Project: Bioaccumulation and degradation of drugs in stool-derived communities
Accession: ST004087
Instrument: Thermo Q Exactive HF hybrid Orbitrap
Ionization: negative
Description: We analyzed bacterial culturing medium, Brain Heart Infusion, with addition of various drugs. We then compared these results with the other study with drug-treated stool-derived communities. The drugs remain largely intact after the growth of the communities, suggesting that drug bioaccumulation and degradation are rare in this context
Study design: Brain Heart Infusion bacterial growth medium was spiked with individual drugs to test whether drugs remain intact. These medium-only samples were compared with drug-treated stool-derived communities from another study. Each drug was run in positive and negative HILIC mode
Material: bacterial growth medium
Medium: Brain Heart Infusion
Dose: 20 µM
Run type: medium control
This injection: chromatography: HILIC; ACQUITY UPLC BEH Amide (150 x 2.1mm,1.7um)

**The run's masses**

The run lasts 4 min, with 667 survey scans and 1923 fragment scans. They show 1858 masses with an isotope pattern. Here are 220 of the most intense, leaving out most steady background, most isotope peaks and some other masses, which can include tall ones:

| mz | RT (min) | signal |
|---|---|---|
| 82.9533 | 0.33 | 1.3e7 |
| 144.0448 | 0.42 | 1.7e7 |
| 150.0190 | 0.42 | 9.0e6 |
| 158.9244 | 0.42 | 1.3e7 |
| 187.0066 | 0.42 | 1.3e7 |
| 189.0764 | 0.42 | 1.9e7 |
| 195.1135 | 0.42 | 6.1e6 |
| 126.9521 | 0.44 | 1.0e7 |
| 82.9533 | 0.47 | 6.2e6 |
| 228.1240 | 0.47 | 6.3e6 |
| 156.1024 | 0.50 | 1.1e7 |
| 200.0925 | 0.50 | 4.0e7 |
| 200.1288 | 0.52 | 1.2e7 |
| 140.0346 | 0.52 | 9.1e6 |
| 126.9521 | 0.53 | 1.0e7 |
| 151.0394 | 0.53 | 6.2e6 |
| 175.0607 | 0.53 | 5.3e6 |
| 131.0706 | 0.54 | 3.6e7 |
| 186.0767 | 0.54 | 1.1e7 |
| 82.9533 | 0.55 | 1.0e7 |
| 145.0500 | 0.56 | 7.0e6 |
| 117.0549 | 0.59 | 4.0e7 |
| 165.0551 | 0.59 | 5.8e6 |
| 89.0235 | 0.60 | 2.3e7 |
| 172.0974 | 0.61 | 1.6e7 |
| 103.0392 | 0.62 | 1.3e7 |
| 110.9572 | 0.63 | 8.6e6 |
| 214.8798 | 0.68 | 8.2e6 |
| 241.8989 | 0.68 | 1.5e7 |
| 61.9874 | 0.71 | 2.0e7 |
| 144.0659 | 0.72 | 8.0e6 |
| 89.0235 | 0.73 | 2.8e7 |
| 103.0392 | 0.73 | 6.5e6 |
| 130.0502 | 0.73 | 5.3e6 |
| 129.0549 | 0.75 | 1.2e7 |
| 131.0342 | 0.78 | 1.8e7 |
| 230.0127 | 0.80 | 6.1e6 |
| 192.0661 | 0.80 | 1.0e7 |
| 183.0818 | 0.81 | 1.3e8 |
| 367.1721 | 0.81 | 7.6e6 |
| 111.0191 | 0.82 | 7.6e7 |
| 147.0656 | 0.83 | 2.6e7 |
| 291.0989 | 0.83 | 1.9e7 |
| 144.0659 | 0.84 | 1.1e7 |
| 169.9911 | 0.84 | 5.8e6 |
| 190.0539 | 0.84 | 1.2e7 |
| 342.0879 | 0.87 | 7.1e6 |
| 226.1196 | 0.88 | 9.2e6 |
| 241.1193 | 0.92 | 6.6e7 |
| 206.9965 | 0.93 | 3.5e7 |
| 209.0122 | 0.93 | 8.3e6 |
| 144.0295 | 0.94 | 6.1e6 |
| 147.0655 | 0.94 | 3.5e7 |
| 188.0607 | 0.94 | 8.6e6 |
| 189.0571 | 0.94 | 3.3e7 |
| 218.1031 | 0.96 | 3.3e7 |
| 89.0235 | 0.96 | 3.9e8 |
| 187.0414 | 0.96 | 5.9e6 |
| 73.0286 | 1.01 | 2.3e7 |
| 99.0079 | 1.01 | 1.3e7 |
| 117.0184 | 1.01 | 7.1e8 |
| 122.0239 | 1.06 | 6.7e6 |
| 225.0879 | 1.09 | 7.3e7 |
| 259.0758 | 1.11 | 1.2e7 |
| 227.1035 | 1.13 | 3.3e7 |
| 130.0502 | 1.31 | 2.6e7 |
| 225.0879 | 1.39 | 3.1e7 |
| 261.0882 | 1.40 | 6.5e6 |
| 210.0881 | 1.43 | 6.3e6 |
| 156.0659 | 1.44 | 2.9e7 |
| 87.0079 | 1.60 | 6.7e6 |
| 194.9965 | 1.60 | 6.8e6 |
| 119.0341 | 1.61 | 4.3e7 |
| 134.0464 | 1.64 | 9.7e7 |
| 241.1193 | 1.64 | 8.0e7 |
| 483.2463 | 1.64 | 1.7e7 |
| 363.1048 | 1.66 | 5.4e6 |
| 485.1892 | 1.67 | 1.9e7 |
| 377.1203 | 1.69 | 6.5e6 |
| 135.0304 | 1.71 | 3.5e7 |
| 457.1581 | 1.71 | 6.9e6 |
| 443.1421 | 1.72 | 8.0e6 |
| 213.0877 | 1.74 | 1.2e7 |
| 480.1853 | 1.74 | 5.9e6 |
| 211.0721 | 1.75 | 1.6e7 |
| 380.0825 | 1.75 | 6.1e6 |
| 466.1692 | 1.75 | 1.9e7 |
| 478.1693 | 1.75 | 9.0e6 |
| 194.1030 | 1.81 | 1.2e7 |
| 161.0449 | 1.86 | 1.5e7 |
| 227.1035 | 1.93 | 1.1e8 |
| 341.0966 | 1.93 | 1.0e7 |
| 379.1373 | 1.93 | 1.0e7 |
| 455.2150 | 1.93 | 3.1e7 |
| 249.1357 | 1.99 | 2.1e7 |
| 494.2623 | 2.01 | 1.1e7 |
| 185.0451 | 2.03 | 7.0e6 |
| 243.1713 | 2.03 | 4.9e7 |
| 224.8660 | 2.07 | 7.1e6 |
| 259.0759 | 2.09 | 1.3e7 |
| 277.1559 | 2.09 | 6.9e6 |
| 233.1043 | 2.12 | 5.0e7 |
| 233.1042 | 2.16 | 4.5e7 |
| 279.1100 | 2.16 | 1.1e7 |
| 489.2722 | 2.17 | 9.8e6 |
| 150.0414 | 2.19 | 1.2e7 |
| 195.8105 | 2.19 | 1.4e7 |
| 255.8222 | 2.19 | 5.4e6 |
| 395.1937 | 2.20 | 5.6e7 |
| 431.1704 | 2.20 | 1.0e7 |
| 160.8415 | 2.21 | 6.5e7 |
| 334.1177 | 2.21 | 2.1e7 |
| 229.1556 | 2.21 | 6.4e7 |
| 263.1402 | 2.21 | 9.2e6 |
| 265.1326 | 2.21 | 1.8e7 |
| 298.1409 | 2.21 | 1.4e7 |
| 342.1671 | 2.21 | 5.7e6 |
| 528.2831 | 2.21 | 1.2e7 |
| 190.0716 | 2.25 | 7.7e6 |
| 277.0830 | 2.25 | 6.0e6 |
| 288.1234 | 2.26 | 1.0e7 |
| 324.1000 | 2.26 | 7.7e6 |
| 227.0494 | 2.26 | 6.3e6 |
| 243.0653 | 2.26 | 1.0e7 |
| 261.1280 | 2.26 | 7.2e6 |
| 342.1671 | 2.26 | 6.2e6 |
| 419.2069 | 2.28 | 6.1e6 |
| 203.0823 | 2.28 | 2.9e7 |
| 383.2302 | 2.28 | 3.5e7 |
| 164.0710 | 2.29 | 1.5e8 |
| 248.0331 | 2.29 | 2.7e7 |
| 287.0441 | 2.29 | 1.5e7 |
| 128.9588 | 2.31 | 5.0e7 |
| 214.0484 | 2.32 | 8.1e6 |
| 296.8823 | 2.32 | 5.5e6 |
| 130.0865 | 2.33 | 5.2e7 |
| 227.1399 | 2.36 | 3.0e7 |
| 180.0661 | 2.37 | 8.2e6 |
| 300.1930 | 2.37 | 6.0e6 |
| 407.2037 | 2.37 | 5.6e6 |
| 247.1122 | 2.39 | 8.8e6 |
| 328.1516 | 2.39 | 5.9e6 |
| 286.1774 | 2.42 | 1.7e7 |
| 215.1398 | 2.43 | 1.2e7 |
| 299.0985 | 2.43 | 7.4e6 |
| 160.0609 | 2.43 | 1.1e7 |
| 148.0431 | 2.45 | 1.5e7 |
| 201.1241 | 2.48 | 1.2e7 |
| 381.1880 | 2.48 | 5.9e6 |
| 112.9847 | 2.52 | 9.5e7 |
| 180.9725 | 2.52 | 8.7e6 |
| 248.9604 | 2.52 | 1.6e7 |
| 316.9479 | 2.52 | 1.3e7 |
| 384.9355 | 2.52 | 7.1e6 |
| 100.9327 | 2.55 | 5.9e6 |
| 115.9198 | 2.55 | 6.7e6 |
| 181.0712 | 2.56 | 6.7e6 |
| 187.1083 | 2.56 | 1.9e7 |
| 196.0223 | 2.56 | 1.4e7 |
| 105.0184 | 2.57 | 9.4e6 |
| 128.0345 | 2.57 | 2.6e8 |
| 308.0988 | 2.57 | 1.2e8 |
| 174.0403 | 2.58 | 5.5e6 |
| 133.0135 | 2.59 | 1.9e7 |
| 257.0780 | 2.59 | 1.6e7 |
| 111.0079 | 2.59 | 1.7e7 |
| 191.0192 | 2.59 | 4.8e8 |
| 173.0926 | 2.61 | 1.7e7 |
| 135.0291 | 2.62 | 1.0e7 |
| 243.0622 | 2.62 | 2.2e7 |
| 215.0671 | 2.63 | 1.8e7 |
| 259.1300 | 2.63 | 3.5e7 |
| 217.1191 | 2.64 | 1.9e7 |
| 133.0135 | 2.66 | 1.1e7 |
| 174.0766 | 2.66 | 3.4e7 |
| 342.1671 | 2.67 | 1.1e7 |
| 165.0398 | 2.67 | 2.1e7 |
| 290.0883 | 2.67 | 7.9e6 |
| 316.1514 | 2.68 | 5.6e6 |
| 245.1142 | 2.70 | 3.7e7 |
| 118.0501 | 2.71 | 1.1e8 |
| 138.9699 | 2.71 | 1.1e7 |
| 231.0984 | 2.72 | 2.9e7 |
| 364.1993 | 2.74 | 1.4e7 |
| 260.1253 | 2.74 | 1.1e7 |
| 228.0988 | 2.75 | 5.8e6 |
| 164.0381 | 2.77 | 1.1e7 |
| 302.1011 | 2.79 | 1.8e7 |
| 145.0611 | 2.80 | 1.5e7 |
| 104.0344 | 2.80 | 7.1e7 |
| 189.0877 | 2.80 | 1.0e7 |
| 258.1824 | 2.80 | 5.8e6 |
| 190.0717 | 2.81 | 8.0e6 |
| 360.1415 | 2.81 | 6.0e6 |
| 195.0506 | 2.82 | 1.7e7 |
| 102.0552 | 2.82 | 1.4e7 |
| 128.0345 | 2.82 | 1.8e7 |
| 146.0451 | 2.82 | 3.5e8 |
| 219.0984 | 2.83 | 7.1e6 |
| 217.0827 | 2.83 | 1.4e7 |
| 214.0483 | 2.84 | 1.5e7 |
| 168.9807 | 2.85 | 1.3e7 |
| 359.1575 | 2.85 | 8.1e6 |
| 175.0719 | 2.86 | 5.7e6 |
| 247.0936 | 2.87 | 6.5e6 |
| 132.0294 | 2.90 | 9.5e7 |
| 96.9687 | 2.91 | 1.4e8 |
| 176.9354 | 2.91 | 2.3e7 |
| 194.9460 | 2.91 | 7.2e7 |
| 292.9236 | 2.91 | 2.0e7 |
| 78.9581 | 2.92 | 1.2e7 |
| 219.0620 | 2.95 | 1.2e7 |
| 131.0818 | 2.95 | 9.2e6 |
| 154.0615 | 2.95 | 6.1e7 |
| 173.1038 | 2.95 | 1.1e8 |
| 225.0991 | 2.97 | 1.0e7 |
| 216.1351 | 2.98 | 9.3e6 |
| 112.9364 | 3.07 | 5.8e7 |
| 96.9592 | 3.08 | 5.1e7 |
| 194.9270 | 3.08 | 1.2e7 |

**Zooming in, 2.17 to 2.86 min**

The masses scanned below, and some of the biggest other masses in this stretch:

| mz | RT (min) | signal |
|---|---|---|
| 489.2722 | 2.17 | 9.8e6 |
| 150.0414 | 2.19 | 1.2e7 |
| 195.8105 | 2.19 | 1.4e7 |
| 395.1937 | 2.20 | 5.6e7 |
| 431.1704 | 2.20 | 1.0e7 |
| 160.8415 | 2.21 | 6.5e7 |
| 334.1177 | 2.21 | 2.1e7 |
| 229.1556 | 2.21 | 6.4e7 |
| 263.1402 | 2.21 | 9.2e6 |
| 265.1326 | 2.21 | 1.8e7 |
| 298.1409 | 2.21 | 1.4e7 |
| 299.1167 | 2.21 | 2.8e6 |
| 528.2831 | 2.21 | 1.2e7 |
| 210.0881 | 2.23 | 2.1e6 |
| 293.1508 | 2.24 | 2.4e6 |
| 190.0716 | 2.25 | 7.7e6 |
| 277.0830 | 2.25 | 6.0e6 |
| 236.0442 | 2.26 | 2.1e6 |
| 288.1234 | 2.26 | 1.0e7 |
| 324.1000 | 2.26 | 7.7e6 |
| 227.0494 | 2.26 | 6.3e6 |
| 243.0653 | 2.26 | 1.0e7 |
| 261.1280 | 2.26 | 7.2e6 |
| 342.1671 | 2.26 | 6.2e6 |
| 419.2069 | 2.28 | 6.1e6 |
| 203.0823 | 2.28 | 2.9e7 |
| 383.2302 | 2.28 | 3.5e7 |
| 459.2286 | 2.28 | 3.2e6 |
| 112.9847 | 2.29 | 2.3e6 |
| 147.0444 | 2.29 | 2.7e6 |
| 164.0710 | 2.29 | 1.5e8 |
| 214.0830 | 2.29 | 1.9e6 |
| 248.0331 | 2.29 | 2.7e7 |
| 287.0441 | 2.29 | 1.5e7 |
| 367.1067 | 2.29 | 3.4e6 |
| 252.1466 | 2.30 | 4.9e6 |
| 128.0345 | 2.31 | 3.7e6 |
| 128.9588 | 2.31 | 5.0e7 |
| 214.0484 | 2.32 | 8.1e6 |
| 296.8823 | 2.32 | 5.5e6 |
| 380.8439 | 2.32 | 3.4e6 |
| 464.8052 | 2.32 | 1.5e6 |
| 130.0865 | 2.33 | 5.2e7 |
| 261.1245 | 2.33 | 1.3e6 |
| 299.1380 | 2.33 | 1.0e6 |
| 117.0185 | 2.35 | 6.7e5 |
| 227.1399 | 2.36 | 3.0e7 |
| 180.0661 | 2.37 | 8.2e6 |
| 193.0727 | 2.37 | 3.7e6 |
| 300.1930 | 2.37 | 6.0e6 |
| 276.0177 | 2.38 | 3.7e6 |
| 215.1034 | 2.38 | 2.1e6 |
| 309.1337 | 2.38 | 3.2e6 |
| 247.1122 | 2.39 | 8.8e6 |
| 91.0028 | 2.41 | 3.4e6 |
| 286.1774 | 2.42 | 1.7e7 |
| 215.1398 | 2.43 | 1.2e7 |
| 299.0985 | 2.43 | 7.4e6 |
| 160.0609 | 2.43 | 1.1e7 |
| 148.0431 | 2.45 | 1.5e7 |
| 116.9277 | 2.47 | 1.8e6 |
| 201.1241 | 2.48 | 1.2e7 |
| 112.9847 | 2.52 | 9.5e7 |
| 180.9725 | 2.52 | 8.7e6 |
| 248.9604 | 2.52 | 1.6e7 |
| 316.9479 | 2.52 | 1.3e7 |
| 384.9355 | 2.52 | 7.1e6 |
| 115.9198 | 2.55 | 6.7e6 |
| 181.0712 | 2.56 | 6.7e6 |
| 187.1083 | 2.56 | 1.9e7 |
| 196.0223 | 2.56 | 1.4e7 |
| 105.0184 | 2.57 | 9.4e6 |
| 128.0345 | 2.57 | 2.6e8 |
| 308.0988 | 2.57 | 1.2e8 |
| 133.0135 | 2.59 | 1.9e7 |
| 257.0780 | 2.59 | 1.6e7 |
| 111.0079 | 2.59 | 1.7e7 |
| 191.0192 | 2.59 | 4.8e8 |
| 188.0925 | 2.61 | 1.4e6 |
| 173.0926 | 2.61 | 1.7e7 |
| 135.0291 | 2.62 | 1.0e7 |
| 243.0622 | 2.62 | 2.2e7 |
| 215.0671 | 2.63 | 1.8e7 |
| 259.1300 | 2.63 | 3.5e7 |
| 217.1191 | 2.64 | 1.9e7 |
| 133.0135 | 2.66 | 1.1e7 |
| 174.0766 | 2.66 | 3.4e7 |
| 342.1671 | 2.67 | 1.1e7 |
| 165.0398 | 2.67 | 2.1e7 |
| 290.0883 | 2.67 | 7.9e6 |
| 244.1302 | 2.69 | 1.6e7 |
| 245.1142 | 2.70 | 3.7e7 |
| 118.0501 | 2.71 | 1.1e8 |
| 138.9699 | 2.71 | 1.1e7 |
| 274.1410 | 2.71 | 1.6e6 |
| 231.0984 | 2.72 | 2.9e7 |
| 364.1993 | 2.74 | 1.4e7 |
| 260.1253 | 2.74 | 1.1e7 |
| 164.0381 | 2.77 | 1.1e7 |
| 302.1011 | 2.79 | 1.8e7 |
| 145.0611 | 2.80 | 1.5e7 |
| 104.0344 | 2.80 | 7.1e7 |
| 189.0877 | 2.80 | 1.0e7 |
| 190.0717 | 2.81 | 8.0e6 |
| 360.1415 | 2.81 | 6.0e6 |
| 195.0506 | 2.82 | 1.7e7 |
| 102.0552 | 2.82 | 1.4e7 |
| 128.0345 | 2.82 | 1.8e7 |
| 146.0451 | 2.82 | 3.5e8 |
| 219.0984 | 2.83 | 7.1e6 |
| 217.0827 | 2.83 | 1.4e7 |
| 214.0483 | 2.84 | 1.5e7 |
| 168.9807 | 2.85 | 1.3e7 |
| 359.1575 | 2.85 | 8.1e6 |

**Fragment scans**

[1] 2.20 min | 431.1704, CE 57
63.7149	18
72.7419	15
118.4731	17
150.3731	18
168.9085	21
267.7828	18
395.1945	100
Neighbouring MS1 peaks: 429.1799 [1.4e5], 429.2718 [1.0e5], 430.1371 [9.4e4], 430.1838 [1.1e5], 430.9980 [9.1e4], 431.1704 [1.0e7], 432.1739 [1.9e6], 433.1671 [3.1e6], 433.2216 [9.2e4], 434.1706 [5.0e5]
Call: The ion is C18H28ClN4O6-. This ion alone may not settle the call. Some main peaks are unassigned, so the spectrum may be mixed.

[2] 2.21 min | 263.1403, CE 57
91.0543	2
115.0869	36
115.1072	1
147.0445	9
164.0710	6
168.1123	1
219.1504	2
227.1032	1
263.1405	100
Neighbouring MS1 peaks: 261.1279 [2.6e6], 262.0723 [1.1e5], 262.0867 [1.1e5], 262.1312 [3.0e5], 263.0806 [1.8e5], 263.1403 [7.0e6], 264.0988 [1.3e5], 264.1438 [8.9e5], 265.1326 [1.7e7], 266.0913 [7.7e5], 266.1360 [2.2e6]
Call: Putatively Valylphenylalanine (C14H20N2O3, [M-H]-): CC(C)C(N)C(=O)NC(Cc1ccccc1)C(=O)O. Class: Carboxylic acids and derivatives.
Peak formulas, by exact mass:
- m/z 263.1405 precursor
- m/z 219.1504 C13H19N2O- loss of CO2
- m/z 164.0710 C9H10NO2- (*NC(Cc1ccccc1)C(=O)O)
- m/z 147.0445 C9H7O2- (*C(Cc1ccccc1)C(=O)O)
- m/z 115.0869 C5H11N2O- (*NC(=O)C(N)C(C)C)
- m/z 91.0543 C7H7- (*Cc1ccccc1)

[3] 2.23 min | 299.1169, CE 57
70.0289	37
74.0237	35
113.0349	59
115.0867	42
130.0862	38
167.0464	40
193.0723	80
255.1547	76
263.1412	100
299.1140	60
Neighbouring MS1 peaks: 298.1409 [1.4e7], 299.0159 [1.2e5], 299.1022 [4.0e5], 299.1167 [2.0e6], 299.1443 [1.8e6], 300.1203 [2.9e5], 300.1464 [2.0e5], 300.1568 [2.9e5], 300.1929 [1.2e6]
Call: Appears at about the same time as scan 2, and the two masses fit one molecule, C14H20N2O3, as [M-H]- there and [M+Cl]- here. So this ion is probably C14H20ClN2O3-.
Peak formulas, by exact mass:
- m/z 299.1140 precursor
- m/z 193.0723 C7H14ClN2O2-
- m/z 130.0862 C6H12NO2-
- m/z 115.0867 C5H11N2O-
- m/z 113.0349 C4H5N2O2-
- m/z 74.0237 C2H4NO2-
- m/z 70.0289 C3H4NO-

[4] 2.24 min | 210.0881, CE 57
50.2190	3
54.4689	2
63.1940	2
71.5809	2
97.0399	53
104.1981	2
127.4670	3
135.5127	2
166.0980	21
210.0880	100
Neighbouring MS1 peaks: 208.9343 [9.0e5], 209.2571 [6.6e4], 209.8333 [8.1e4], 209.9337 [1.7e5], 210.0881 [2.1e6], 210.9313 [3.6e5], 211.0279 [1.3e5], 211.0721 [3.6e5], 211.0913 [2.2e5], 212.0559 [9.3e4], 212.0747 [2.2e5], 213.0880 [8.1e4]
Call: Ion C9H12N3O3-, likely [M-H]- of C9H13N3O3; structure open.
Peak formulas, by exact mass:
- m/z 210.0880 precursor
- m/z 166.0980 C8H12N3O- loss of CO2
- m/z 97.0399 C4H5N2O-

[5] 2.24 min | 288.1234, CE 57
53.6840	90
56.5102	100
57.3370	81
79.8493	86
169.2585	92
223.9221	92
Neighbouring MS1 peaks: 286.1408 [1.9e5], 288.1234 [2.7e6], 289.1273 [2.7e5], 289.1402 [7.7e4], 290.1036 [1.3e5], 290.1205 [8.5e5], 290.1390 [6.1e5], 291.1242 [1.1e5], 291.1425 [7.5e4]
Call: The ion is C11H19ClN5O2-. This ion alone may not settle the call. Some main peaks are unassigned, so the spectrum may be mixed.

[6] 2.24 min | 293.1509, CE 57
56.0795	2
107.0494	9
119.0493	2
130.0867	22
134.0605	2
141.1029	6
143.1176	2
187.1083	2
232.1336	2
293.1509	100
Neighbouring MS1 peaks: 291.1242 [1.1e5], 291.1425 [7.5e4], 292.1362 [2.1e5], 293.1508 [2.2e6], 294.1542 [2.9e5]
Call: Tentatively H-Tyr-Leu-OH, CC(C)CC(NC(=O)C(N)Cc1ccc(O)cc1)C(=O)O or a related isomer (C15H22N2O4, [M-H]-). Likely class: Carboxylic acids and derivatives.
Peak formulas, by exact mass:
- m/z 293.1509 precursor
- m/z 232.1336 C14H18NO2- loss of CH3NO2
- m/z 187.1083 C8H15N2O3-
- m/z 143.1176 C7H15N2O-
- m/z 141.1029 C7H13N2O-
- m/z 134.0605 C8H8NO-
- m/z 130.0867 C6H12NO2-
- m/z 119.0493 C8H7O-
- m/z 107.0494 C7H7O-

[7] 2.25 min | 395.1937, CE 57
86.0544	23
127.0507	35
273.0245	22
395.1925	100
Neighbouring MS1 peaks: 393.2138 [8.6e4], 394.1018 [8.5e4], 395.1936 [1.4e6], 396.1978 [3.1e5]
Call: The ion is C18H27N4O6-. This scan alone may not settle the call.

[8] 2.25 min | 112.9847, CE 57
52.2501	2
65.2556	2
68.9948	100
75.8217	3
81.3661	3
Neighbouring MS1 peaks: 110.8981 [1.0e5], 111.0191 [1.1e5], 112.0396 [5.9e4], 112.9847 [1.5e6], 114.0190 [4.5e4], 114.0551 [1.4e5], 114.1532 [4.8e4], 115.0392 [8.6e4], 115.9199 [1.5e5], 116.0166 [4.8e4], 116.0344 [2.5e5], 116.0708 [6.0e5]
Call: [M-H]- of C2HF3O2, probably Trifluoroacetic acid, O=C(O)C(F)(F)F. Likely class: Carboxylic acids and derivatives. This scan alone may not settle the call.
Peak formulas, by exact mass:
- m/z 68.9948 CF3- loss of CO2
Possible structures for C2HF3O2 [M-H]- (probability):
- Trifluoroacetic acid, O=C(O)C(F)(F)F 78%
- none of these 22%

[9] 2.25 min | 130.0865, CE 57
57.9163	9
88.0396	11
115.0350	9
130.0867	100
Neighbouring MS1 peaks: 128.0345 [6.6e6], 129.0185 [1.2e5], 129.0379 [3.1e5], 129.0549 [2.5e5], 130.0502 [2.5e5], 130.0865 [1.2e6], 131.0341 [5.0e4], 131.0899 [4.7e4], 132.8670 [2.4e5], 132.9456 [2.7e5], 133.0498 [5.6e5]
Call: Best ion formula, uncertain: C6H12NO2-. Possibly formed in the source.

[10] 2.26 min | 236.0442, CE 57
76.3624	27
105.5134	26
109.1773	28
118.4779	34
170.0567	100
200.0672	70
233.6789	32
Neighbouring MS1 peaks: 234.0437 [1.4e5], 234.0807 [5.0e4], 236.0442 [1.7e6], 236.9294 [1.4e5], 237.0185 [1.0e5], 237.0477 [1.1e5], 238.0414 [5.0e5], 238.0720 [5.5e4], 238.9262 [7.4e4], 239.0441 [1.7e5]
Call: Best ion formula, uncertain: C7H11ClN3O4-.
Peak formulas, by exact mass:
- m/z 200.0672 C7H10N3O4- loss of HCl
- m/z 170.0567 C6H8N3O3- loss of CH3ClO

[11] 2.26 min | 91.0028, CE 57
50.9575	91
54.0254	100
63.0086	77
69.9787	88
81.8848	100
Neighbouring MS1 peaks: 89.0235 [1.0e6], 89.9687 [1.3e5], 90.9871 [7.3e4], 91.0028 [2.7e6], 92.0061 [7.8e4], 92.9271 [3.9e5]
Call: Reads as inorganic or metal-containing ion.

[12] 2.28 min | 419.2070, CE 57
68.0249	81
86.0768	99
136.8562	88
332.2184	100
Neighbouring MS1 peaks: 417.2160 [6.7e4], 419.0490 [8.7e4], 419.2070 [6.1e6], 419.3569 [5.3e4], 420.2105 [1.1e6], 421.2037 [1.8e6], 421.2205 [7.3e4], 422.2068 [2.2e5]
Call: The ion is C18H32ClN4O5-. This ion alone may not settle the call. Some main peaks are unassigned, so the spectrum may be mixed.

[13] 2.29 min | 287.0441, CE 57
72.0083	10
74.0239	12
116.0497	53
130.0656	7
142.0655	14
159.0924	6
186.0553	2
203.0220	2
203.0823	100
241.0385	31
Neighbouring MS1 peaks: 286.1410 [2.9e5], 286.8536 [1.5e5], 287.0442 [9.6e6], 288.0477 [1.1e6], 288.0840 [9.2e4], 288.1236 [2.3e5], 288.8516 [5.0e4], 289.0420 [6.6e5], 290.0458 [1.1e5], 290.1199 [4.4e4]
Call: Mass differences fit CH2O2 to 241.0385. Candidate ion formulas, none certain: C11H12ClN2O5-, score 0.23. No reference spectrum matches.

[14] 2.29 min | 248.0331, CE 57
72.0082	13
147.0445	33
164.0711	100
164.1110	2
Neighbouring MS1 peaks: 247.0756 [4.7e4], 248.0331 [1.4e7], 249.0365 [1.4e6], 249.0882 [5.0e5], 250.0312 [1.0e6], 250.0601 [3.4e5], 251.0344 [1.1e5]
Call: Candidate ion formulas, none certain: C9H11ClNO5-, score 0.19. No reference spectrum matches.

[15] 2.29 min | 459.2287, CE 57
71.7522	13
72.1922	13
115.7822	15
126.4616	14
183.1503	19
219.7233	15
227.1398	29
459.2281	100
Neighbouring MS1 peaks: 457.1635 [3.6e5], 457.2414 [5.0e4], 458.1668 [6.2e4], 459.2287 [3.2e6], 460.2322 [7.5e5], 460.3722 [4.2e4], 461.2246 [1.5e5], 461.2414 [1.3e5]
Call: The ion is C20H35N4O6S-. This scan alone may not settle the call.

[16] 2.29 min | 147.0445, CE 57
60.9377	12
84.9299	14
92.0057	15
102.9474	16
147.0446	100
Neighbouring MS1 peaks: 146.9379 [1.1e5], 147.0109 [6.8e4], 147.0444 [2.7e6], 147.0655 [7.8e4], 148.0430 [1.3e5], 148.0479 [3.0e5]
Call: Best ion formula, uncertain: C9H7O2-.

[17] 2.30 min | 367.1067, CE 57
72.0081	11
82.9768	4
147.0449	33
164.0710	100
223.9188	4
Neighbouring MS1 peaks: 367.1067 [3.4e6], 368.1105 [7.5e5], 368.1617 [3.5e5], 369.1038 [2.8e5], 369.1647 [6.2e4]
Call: Best ion formula, uncertain: C17H19O9-. This scan alone may not settle the call. Some main peaks are unassigned, so the spectrum may be mixed.

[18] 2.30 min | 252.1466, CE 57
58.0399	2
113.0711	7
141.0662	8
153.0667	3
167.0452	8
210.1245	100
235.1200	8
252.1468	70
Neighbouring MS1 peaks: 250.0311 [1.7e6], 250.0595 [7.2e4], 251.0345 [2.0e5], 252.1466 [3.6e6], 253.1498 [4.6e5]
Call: Tentatively Verpacamide A, NC(N)=NCCCC1NC(=O)C2CCCN2C1=O or a related isomer (C11H19N5O2, [M-H]-). Likely class: Carboxylic acids and derivatives.
Peak formulas, by exact mass:
- m/z 252.1468 precursor
- m/z 235.1200 C11H15N4O2- loss of NH3
- m/z 210.1245 C10H16N3O2- loss of CH2N2
- m/z 141.0662 C6H9N2O2-
- m/z 113.0711 C5H9N2O-

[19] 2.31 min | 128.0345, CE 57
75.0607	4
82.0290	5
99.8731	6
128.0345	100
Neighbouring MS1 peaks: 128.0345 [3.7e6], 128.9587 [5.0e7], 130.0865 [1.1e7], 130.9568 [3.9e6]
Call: Best ion formula, uncertain: C5H6NO3-.

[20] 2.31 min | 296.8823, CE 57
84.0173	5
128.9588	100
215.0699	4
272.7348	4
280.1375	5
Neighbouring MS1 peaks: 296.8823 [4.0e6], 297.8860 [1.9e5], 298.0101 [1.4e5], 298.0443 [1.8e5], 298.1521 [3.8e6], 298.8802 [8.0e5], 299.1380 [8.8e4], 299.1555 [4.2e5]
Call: Reads as inorganic or metal-containing ion.

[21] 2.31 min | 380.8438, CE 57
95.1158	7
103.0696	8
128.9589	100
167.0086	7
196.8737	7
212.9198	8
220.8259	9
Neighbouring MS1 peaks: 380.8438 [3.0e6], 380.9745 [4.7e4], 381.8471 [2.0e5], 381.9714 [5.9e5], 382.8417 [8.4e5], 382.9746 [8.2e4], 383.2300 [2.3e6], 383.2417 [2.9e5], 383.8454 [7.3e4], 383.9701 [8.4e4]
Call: Reads as inorganic or metal-containing ion.

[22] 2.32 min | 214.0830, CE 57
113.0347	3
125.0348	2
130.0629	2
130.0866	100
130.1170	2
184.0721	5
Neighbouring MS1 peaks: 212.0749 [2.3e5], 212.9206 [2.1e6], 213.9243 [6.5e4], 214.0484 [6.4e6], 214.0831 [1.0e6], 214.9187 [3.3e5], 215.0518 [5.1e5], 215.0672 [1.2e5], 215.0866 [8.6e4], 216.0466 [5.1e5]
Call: Best ion formula, uncertain: C8H12N3O4-. The spectrum may be mixed.
Peak formulas, by exact mass:
- m/z 184.0721 C7H10N3O3- loss of CH2O
- m/z 130.0866 C6H12NO2- loss of C2N2O2

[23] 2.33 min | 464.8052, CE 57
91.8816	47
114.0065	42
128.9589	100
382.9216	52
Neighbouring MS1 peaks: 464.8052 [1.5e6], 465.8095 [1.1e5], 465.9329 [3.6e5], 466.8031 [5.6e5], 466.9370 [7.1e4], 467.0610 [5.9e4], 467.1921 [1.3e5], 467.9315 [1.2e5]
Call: Reads as inorganic or metal-containing ion.

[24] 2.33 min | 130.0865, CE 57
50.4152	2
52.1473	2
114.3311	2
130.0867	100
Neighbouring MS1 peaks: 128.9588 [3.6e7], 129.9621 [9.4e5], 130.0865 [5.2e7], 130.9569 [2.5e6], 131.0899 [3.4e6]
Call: The ion is C6H12NO2-. This scan alone may not settle the call.

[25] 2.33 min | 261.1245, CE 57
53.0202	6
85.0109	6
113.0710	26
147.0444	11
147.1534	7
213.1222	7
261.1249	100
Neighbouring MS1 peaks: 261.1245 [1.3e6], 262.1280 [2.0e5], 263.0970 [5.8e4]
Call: Best ion formula, uncertain: C14H17N2O3-.
Peak formulas, by exact mass:
- m/z 261.1249 precursor
- m/z 147.0444 C9H7O2-
- m/z 113.0710 C5H9N2O-

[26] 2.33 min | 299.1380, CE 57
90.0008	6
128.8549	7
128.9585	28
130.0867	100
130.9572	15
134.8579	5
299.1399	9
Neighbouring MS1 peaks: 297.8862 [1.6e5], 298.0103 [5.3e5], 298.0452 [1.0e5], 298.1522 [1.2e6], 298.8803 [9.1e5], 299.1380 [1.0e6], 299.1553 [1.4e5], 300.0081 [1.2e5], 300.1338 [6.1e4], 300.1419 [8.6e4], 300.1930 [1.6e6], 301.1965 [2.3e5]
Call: Candidate ion formulas, none certain: C17H19N2O3-, score 0.09. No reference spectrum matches. The spectrum may be mixed.

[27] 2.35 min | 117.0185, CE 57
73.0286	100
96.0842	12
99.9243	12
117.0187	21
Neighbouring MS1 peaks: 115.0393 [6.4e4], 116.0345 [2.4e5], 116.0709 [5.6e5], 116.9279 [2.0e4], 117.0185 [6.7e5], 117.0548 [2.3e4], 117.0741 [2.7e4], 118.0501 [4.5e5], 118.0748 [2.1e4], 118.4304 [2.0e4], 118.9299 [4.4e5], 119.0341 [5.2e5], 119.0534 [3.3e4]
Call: The ion is C4H5O4-. This scan alone may not settle the call.
Peak formulas, by exact mass:
- m/z 117.0187 precursor
- m/z 73.0286 C3H5O2- loss of CO2

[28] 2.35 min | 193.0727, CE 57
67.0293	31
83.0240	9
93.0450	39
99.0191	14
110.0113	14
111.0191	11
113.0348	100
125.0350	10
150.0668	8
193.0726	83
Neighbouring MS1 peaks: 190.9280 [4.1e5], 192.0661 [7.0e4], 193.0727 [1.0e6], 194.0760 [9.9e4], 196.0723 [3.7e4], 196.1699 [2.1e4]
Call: Tentatively Cyclo(-Gly-His), O=C1CNC(=O)C(Cc2cnc[nH]2)N1 or a related isomer (C8H10N4O2, [M-H]-). Likely class: Carboxylic acids and derivatives.
Peak formulas, by exact mass:
- m/z 193.0726 precursor
- m/z 150.0668 C7H8N3O- loss of HNCO
- m/z 125.0350 C5H5N2O2- loss of C3H4N2
- m/z 113.0348 C4H5N2O2- loss of C4H4N2
- m/z 111.0191 C4H3N2O2- loss of C4H6N2
- m/z 99.0191 C3H3N2O2- loss of C5H6N2
- m/z 93.0450 C5H5N2-
- m/z 83.0240 C3H3N2O-
- m/z 67.0293 C3H3N2-

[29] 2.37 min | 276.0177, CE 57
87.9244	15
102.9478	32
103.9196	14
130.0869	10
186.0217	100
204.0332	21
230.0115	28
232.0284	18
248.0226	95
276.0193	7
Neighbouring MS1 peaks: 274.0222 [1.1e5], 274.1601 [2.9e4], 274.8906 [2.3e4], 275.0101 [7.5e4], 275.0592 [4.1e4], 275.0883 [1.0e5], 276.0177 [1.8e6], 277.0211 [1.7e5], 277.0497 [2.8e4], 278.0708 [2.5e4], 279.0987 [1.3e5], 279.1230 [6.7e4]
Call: Best ion formula, uncertain: C9H10NO7S-.
Peak formulas, by exact mass:
- m/z 276.0193 precursor
- m/z 248.0226 C8H10NO6S- loss of CO
- m/z 232.0284 C8H10NO5S- loss of CO2
- m/z 230.0115 C8H8NO5S- loss of CH2O2
- m/z 204.0332 C7H10NO4S- loss of C2O3
- m/z 186.0217 C7H8NO3S- loss of C2H2O4

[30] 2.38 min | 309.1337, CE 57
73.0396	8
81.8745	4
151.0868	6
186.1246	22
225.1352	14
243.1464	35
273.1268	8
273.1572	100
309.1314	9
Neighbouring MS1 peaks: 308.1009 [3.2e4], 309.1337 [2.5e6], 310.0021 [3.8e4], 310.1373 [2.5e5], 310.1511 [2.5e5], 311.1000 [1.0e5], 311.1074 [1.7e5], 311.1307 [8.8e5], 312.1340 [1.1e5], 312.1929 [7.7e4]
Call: Ion C11H22ClN4O4-, likely [M+Cl]- of C11H22N4O4; structure open.
Peak formulas, by exact mass:
- m/z 309.1314 precursor
- m/z 273.1572 C11H21N4O4- loss of HCl
- m/z 243.1464 C10H19N4O3- loss of CH3ClO
- m/z 186.1246 C8H16N3O2-
- m/z 151.0868 C8H11N2O-
- m/z 73.0396 C2H5N2O-
Possible structures for C11H22N4O4 [M+Cl]- (probability):
- CC(C)CC(NC(=O)C(N)CO)C(=O)NCC(N)=O 15%
- CCC(C)C(NC(=O)C(N)CO)C(=O)NCC(N)=O (in silico) 6%
- none of these 79%

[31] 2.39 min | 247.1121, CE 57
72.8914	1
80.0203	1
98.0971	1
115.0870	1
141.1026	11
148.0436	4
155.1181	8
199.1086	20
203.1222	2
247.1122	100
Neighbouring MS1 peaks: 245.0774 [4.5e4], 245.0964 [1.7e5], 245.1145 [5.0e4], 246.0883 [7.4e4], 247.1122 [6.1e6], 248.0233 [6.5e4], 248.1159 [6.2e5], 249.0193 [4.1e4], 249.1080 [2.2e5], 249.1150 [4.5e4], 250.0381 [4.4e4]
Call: [M-H]- of C10H20N2O3S; probably CSCCC(NC(=O)C(N)C(C)C)C(=O)O or a near isomer. Likely class: Carboxylic acids and derivatives.
Peak formulas, by exact mass:
- m/z 247.1122 precursor
- m/z 203.1222 C9H19N2OS- loss of CO2
- m/z 199.1086 C9H15N2O3- loss of CH4S
- m/z 155.1181 C8H15N2O- loss of C2H4O2S
- m/z 148.0436 C5H10NO2S- loss of C5H9NO
- m/z 141.1026 C7H13N2O-
- m/z 115.0870 C5H11N2O-
- m/z 98.0971 C6H12N-

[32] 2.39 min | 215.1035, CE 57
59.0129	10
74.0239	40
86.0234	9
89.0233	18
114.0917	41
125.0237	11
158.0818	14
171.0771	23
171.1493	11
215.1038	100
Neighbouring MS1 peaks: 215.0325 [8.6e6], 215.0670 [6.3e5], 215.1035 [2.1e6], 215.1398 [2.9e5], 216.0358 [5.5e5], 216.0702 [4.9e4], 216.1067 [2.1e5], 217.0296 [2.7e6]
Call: Ion C9H15N2O4-, likely [M-H]- of C9H16N2O4; structure open. Likely class: Carboxylic acids and derivatives. The spectrum may be mixed.
Peak formulas, by exact mass:
- m/z 215.1038 precursor
- m/z 171.0771 C7H11N2O3- loss of C2H4O
- m/z 158.0818 C7H12NO3- loss of C2H3NO
- m/z 125.0237 C6H5O3- loss of C3H10N2O
- m/z 114.0917 C6H12NO-
- m/z 89.0233 C3H5O3-
- m/z 86.0234 C3H4NO2-
- m/z 74.0239 C2H4NO2-
- m/z 59.0129 C2H3O2-

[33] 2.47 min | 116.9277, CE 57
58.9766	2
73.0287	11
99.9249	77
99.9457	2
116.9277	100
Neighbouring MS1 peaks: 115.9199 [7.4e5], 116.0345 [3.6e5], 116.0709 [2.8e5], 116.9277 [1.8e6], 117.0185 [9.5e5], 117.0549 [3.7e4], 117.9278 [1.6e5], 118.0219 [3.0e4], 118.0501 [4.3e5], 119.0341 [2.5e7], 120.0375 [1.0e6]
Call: Reads as inorganic or metal-containing ion.

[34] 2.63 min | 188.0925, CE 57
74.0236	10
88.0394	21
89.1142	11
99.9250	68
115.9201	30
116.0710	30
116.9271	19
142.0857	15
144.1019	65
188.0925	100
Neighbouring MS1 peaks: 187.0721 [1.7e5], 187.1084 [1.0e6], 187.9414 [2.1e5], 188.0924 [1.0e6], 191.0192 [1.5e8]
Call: The ion is C8H14NO4-. Likely class: Carboxylic acids and derivatives.
Peak formulas, by exact mass:
- m/z 188.0925 precursor
- m/z 144.1019 C7H14NO2- loss of CO2
- m/z 142.0857 C7H12NO2- loss of CH2O2
- m/z 116.0710 C5H10NO2- loss of C3H4O2
- m/z 88.0394 C3H6NO2-
- m/z 74.0236 C2H4NO2-

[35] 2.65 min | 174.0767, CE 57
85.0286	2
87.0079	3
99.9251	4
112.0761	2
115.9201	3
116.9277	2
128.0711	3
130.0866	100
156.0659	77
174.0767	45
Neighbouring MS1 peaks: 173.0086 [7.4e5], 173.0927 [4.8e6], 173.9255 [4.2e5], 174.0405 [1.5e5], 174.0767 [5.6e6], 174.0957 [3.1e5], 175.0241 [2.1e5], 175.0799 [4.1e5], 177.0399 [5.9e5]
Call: The ion is C7H12NO4-.
Peak formulas, by exact mass:
- m/z 174.0767 precursor
- m/z 156.0659 C7H10NO3- loss of H2O
- m/z 130.0866 C6H12NO2- loss of CO2

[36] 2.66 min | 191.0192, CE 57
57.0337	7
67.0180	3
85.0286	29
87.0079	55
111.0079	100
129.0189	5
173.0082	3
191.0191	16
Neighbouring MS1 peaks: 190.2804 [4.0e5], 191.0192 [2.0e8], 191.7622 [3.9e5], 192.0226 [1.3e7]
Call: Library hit: Citric acid; C6H8O7; [M-H]-; O=C(O)CC(O)(CC(=O)O)C(=O)O.
Peak formulas, by exact mass:
- m/z 191.0191 precursor
- m/z 173.0082 C6H5O6- loss of H2O
- m/z 129.0189 C5H5O4- loss of CH2O3
- m/z 111.0079 C5H3O3- loss of CH4O4
- m/z 87.0079 C3H3O3-
- m/z 85.0286 C4H5O2-
- m/z 57.0337 C3H5O-

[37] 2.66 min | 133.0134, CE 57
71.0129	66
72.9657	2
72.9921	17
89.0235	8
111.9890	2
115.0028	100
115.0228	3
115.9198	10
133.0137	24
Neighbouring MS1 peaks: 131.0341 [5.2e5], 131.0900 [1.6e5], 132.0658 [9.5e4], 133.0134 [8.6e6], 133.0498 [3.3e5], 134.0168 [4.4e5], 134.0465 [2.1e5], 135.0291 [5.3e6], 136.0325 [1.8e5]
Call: The ion is C4H5O5-.
Peak formulas, by exact mass:
- m/z 133.0137 precursor
- m/z 115.0028 C4H3O4- loss of H2O
- m/z 89.0235 C3H5O3- loss of CO2
- m/z 72.9921 C2HO3- loss of C2H4O2
- m/z 71.0129 C3H3O2- loss of CH2O3

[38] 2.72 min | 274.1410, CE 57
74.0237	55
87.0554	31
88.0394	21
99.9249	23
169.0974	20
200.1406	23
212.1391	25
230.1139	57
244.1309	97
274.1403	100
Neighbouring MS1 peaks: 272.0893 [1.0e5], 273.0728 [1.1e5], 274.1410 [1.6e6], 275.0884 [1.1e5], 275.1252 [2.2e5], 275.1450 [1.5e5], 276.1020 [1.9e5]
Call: Ion C11H20N3O5-, likely [M-H]- of C11H21N3O5; structure open.
Peak formulas, by exact mass:
- m/z 274.1403 precursor
- m/z 244.1309 C10H18N3O4- loss of CH2O
- m/z 230.1139 C9H16N3O4- loss of C2H4O
- m/z 212.1391 C10H18N3O2- loss of CH2O3
- m/z 169.0974 C8H13N2O2-
- m/z 88.0394 C3H6NO2-
- m/z 87.0554 C3H7N2O-
- m/z 74.0237 C2H4NO2-

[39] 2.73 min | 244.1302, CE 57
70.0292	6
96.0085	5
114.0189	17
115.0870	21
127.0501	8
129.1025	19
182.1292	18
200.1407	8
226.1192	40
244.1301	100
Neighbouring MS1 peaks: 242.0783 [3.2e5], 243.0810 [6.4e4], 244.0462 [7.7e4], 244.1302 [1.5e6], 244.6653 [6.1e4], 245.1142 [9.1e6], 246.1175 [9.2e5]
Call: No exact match. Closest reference: Alanyl-l-glutamine, CC(N)C(=O)NC(CCC(N)=O)C(=O)O ([M-H]- 216.0990), shifted by +28.0313 (+C2H4). (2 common, 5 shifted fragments) Ion C10H18N3O4-, neutral C10H19N3O4. Treat the relationship as a lead only.
Peak formulas, by exact mass:
- m/z 244.1301 precursor
- m/z 226.1192 C10H16N3O3- loss of H2O
- m/z 200.1407 C9H18N3O2- loss of CO2
- m/z 182.1292 C9H16N3O- loss of CH2O3
- m/z 127.0501 C5H7N2O2-
- m/z 115.0870 C5H11N2O-
- m/z 70.0292 C3H4NO-

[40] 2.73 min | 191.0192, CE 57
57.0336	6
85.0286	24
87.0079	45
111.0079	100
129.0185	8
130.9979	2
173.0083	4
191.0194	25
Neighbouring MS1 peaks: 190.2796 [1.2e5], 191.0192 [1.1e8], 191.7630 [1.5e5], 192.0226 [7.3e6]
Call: Level 2: Citric acid | C6H8O7 | [M-H]- | O=C(O)CC(O)(CC(=O)O)C(=O)O.
Peak formulas, by exact mass:
- m/z 191.0194 precursor
- m/z 173.0083 C6H5O6- loss of H2O
- m/z 130.9979 C4H3O5- (*C(O)(CC(=O)O)C(=O)O)
- m/z 129.0185 C5H5O4- loss of CH2O3
- m/z 111.0079 C5H3O3- loss of CH4O4
- m/z 87.0079 C3H3O3-
- m/z 85.0286 C4H5O2-
- m/z 57.0336 C3H5O-

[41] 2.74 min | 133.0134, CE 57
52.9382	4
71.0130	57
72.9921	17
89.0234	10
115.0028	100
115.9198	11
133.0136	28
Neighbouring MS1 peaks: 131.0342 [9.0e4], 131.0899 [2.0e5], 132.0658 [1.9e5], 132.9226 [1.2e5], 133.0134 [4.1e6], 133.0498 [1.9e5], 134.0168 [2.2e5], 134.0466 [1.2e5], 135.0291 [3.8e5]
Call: The ion is C4H5O5-. Likely class: Hydroxy acids and derivatives.
Peak formulas, by exact mass:
- m/z 133.0136 precursor
- m/z 115.0028 C4H3O4- loss of H2O
- m/z 89.0234 C3H5O3- loss of CO2
- m/z 72.9921 C2HO3- loss of C2H4O2
- m/z 71.0130 C3H3O2- loss of CH2O3

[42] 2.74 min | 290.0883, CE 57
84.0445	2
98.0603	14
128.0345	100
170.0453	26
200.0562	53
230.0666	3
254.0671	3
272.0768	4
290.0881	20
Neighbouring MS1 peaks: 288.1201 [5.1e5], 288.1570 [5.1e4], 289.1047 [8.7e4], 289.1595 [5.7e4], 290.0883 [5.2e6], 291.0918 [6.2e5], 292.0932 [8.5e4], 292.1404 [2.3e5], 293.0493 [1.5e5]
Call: Ion C11H16NO8-, likely [M-H]- of C11H17NO8; structure open. Likely class: Carboxylic acids and derivatives.
Peak formulas, by exact mass:
- m/z 290.0881 precursor
- m/z 200.0562 C8H10NO5- loss of C3H6O3
- m/z 170.0453 C7H8NO4-
- m/z 128.0345 C5H6NO3-
- m/z 98.0603 C5H8NO-

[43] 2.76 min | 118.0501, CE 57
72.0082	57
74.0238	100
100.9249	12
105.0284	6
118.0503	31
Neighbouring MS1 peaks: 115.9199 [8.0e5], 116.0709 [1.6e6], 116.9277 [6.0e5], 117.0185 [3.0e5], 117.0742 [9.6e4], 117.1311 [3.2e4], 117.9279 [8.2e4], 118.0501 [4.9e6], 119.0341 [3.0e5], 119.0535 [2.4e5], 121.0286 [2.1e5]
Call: Best structure, with high confidence: threonine, CC(O)C(N)C(=O)O (C4H9NO3, [M-H]-). Likely class: Carboxylic acids and derivatives.
Peak formulas, by exact mass:
- m/z 118.0503 precursor
- m/z 74.0238 C2H4NO2- glycinate
- m/z 72.0082 C2H2NO2- loss of C2H6O
Possible structures for C4H9NO3 [M-H]- (probability):
- threonine, CC(O)C(N)C(=O)O 93%
- none of these 7%

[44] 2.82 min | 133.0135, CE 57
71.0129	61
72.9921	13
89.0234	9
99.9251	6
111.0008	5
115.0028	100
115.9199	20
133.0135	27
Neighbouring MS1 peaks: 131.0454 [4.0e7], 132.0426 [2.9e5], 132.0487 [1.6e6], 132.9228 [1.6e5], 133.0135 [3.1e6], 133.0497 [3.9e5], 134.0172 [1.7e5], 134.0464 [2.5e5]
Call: The ion is C4H5O5-.
Peak formulas, by exact mass:
- m/z 133.0135 precursor
- m/z 115.0028 C4H3O4- loss of H2O
- m/z 89.0234 C3H5O3- loss of CO2
- m/z 72.9921 C2HO3- loss of C2H4O2
- m/z 71.0129 C3H3O2- loss of CH2O3

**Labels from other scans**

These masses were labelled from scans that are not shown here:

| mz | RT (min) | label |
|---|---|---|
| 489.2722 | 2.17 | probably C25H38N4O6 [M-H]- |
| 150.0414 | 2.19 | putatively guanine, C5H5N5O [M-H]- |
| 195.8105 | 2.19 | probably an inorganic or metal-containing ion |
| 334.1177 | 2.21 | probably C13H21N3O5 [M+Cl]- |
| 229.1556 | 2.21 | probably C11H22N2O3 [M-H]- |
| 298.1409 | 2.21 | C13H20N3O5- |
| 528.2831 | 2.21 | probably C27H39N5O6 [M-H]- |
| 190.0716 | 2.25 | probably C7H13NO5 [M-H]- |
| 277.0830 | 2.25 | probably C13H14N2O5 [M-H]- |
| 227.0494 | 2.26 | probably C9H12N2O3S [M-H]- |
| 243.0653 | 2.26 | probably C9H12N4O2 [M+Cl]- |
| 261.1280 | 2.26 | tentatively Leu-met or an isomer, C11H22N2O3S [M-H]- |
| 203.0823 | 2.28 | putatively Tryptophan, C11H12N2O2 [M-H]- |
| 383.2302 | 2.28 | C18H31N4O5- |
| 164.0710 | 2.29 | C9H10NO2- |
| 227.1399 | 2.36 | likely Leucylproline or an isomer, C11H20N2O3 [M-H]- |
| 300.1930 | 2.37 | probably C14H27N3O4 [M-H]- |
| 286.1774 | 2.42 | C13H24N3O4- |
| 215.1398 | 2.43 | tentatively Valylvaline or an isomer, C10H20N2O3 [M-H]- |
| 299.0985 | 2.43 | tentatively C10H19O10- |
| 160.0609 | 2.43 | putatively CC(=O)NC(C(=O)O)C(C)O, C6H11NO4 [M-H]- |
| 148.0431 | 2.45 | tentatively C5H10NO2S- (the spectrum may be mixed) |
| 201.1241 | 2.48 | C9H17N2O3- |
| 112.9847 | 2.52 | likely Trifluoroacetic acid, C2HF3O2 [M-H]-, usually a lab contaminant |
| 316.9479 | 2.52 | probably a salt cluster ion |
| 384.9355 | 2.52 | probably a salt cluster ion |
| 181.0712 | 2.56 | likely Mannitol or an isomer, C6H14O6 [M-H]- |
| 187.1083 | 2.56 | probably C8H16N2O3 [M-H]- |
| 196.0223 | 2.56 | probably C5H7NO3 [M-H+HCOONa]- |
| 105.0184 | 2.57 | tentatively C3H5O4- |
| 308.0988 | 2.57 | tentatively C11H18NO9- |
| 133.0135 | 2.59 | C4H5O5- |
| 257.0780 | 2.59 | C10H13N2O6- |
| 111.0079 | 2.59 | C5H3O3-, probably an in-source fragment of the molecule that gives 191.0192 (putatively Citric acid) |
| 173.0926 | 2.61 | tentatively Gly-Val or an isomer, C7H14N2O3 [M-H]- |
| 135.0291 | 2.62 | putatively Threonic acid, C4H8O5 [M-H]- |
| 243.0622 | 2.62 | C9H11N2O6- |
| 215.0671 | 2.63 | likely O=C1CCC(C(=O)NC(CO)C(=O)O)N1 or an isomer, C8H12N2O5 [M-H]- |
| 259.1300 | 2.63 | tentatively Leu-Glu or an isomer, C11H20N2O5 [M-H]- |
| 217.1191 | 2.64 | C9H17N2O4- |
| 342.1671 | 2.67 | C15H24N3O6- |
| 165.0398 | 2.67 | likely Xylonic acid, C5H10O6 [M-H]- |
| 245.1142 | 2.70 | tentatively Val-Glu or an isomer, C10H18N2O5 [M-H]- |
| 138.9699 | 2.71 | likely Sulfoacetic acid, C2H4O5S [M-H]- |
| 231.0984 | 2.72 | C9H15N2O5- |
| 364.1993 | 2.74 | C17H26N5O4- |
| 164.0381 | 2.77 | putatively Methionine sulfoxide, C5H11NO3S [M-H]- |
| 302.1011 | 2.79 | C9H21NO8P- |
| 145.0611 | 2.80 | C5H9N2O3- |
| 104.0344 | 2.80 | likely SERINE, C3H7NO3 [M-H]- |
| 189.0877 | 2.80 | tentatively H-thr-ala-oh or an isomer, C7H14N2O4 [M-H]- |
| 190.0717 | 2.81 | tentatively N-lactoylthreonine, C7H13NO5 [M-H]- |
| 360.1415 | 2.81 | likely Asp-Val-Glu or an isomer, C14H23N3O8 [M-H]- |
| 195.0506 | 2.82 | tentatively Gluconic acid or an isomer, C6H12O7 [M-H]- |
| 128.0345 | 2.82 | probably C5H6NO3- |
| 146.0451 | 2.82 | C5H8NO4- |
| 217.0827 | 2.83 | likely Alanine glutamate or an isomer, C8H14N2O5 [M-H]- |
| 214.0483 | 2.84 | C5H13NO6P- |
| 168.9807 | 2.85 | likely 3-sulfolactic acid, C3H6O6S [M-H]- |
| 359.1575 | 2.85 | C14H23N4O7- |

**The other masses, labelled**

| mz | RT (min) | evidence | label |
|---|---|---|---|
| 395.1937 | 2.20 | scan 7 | probably C18H27N4O6- |
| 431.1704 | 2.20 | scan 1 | probably C18H28ClN4O6- (the spectrum may be mixed) |
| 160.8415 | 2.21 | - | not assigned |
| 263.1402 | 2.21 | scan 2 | putatively Valylphenylalanine, C14H20N2O3 [M-H]- |
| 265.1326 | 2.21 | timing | probably [M+Cl]- of the molecule that gives 229.1556 (C11H22N2O3) |
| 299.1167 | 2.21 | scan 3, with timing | probably [M+Cl]- of the molecule that gives 263.1402 (putatively Valylphenylalanine) |
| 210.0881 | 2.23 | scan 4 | probably C9H13N3O3 [M-H]- |
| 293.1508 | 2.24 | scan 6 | tentatively H-Tyr-Leu-OH or an isomer, C15H22N2O4 [M-H]- |
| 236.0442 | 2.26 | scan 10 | tentatively C7H11ClN3O4- |
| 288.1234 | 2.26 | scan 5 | probably C11H19ClN5O2- (the spectrum may be mixed) |
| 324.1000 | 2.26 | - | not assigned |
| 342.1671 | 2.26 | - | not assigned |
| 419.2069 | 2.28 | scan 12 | probably C18H32ClN4O5- (the spectrum may be mixed) |
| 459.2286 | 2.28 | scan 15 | probably C20H35N4O6S- |
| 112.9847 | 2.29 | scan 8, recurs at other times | likely Trifluoroacetic acid, C2HF3O2 [M-H]-, usually a lab contaminant (perhaps background, or a peak's tail) |
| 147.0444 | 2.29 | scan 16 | tentatively C9H7O2- |
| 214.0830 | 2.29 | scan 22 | tentatively C8H12N3O4- (the spectrum may be mixed) |
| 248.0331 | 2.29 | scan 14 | not assigned |
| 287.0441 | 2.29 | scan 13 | not assigned |
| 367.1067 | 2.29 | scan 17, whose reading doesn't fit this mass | not assigned |
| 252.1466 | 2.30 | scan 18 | tentatively Verpacamide A or an isomer, C11H19N5O2 [M-H]- |
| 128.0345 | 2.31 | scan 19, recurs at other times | tentatively C5H6NO3- (perhaps background, or a peak's tail) |
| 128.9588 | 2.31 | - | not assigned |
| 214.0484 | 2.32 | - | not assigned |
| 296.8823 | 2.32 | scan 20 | probably an inorganic or metal-containing ion |
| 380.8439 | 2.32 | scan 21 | probably an inorganic or metal-containing ion |
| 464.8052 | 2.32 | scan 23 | probably an inorganic or metal-containing ion |
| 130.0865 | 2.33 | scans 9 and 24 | tentatively C6H12NO2- |
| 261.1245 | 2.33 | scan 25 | tentatively C14H17N2O3- |
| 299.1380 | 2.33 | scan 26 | not assigned |
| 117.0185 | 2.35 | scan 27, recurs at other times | probably C4H5O4- (perhaps background, or a peak's tail) |
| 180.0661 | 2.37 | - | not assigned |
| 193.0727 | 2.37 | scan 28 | tentatively Cyclo(-Gly-His) or an isomer, C8H10N4O2 [M-H]- |
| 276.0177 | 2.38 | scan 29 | tentatively C9H10NO7S- |
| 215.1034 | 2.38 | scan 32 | probably C9H16N2O4 [M-H]- (the spectrum may be mixed) |
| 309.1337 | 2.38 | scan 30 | probably C11H22N4O4 [M+Cl]- |
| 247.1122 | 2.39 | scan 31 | likely CSCCC(NC(=O)C(N)C(C)C)C(=O)O or an isomer, C10H20N2O3S [M-H]- |
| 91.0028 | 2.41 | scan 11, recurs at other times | probably an inorganic or metal-containing ion (perhaps background, or a peak's tail) |
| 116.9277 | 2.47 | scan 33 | probably an inorganic or metal-containing ion |
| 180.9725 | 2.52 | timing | probably [M-H+HCOONa]- of the molecule that gives 112.9847 (likely Trifluoroacetic acid), usually a lab contaminant |
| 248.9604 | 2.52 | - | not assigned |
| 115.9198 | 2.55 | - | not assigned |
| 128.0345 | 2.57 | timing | probably [M-H]- of the molecule that gives 196.0223 (C5H7NO3) |
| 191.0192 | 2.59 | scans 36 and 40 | putatively Citric acid, C6H8O7 [M-H]- |
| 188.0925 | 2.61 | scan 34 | C8H14NO4- |
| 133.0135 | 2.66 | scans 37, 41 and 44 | C4H5O5- |
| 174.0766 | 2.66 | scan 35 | C7H12NO4- |
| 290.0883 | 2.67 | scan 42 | probably C11H17NO8 [M-H]- |
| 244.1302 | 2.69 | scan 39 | probably C10H19N3O4 [M-H]- |
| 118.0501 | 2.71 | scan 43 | threonine, C4H9NO3 [M-H]- |
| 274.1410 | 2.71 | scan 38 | probably C11H21N3O5 [M-H]- |
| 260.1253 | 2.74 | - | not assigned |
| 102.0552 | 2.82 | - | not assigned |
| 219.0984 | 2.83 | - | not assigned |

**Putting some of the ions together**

- At 2.21 min, 2 masses probably come from one molecule, putatively Valylphenylalanine (C14H20N2O3): 263.1402 [M-H]- and 299.1167 [M+Cl]-.
- At 2.21 min, 2 masses probably come from one molecule, C11H22N2O3: 229.1556 [M-H]- and 265.1326 [M+Cl]-.
- At 2.52 min, 2 masses probably come from one molecule, likely Trifluoroacetic acid (C2HF3O2), usually a lab contaminant: 112.9847 [M-H]- and 180.9725 [M-H+HCOONa]-.
- At 2.56 min, 2 masses probably come from one molecule, C5H7NO3: 196.0223 [M-H+HCOONa]- and 128.0345 [M-H]-.
- At 2.59 min, 2 masses probably come from one molecule, putatively Citric acid (C6H8O7): 191.0192 [M-H]- and 111.0079 fragment.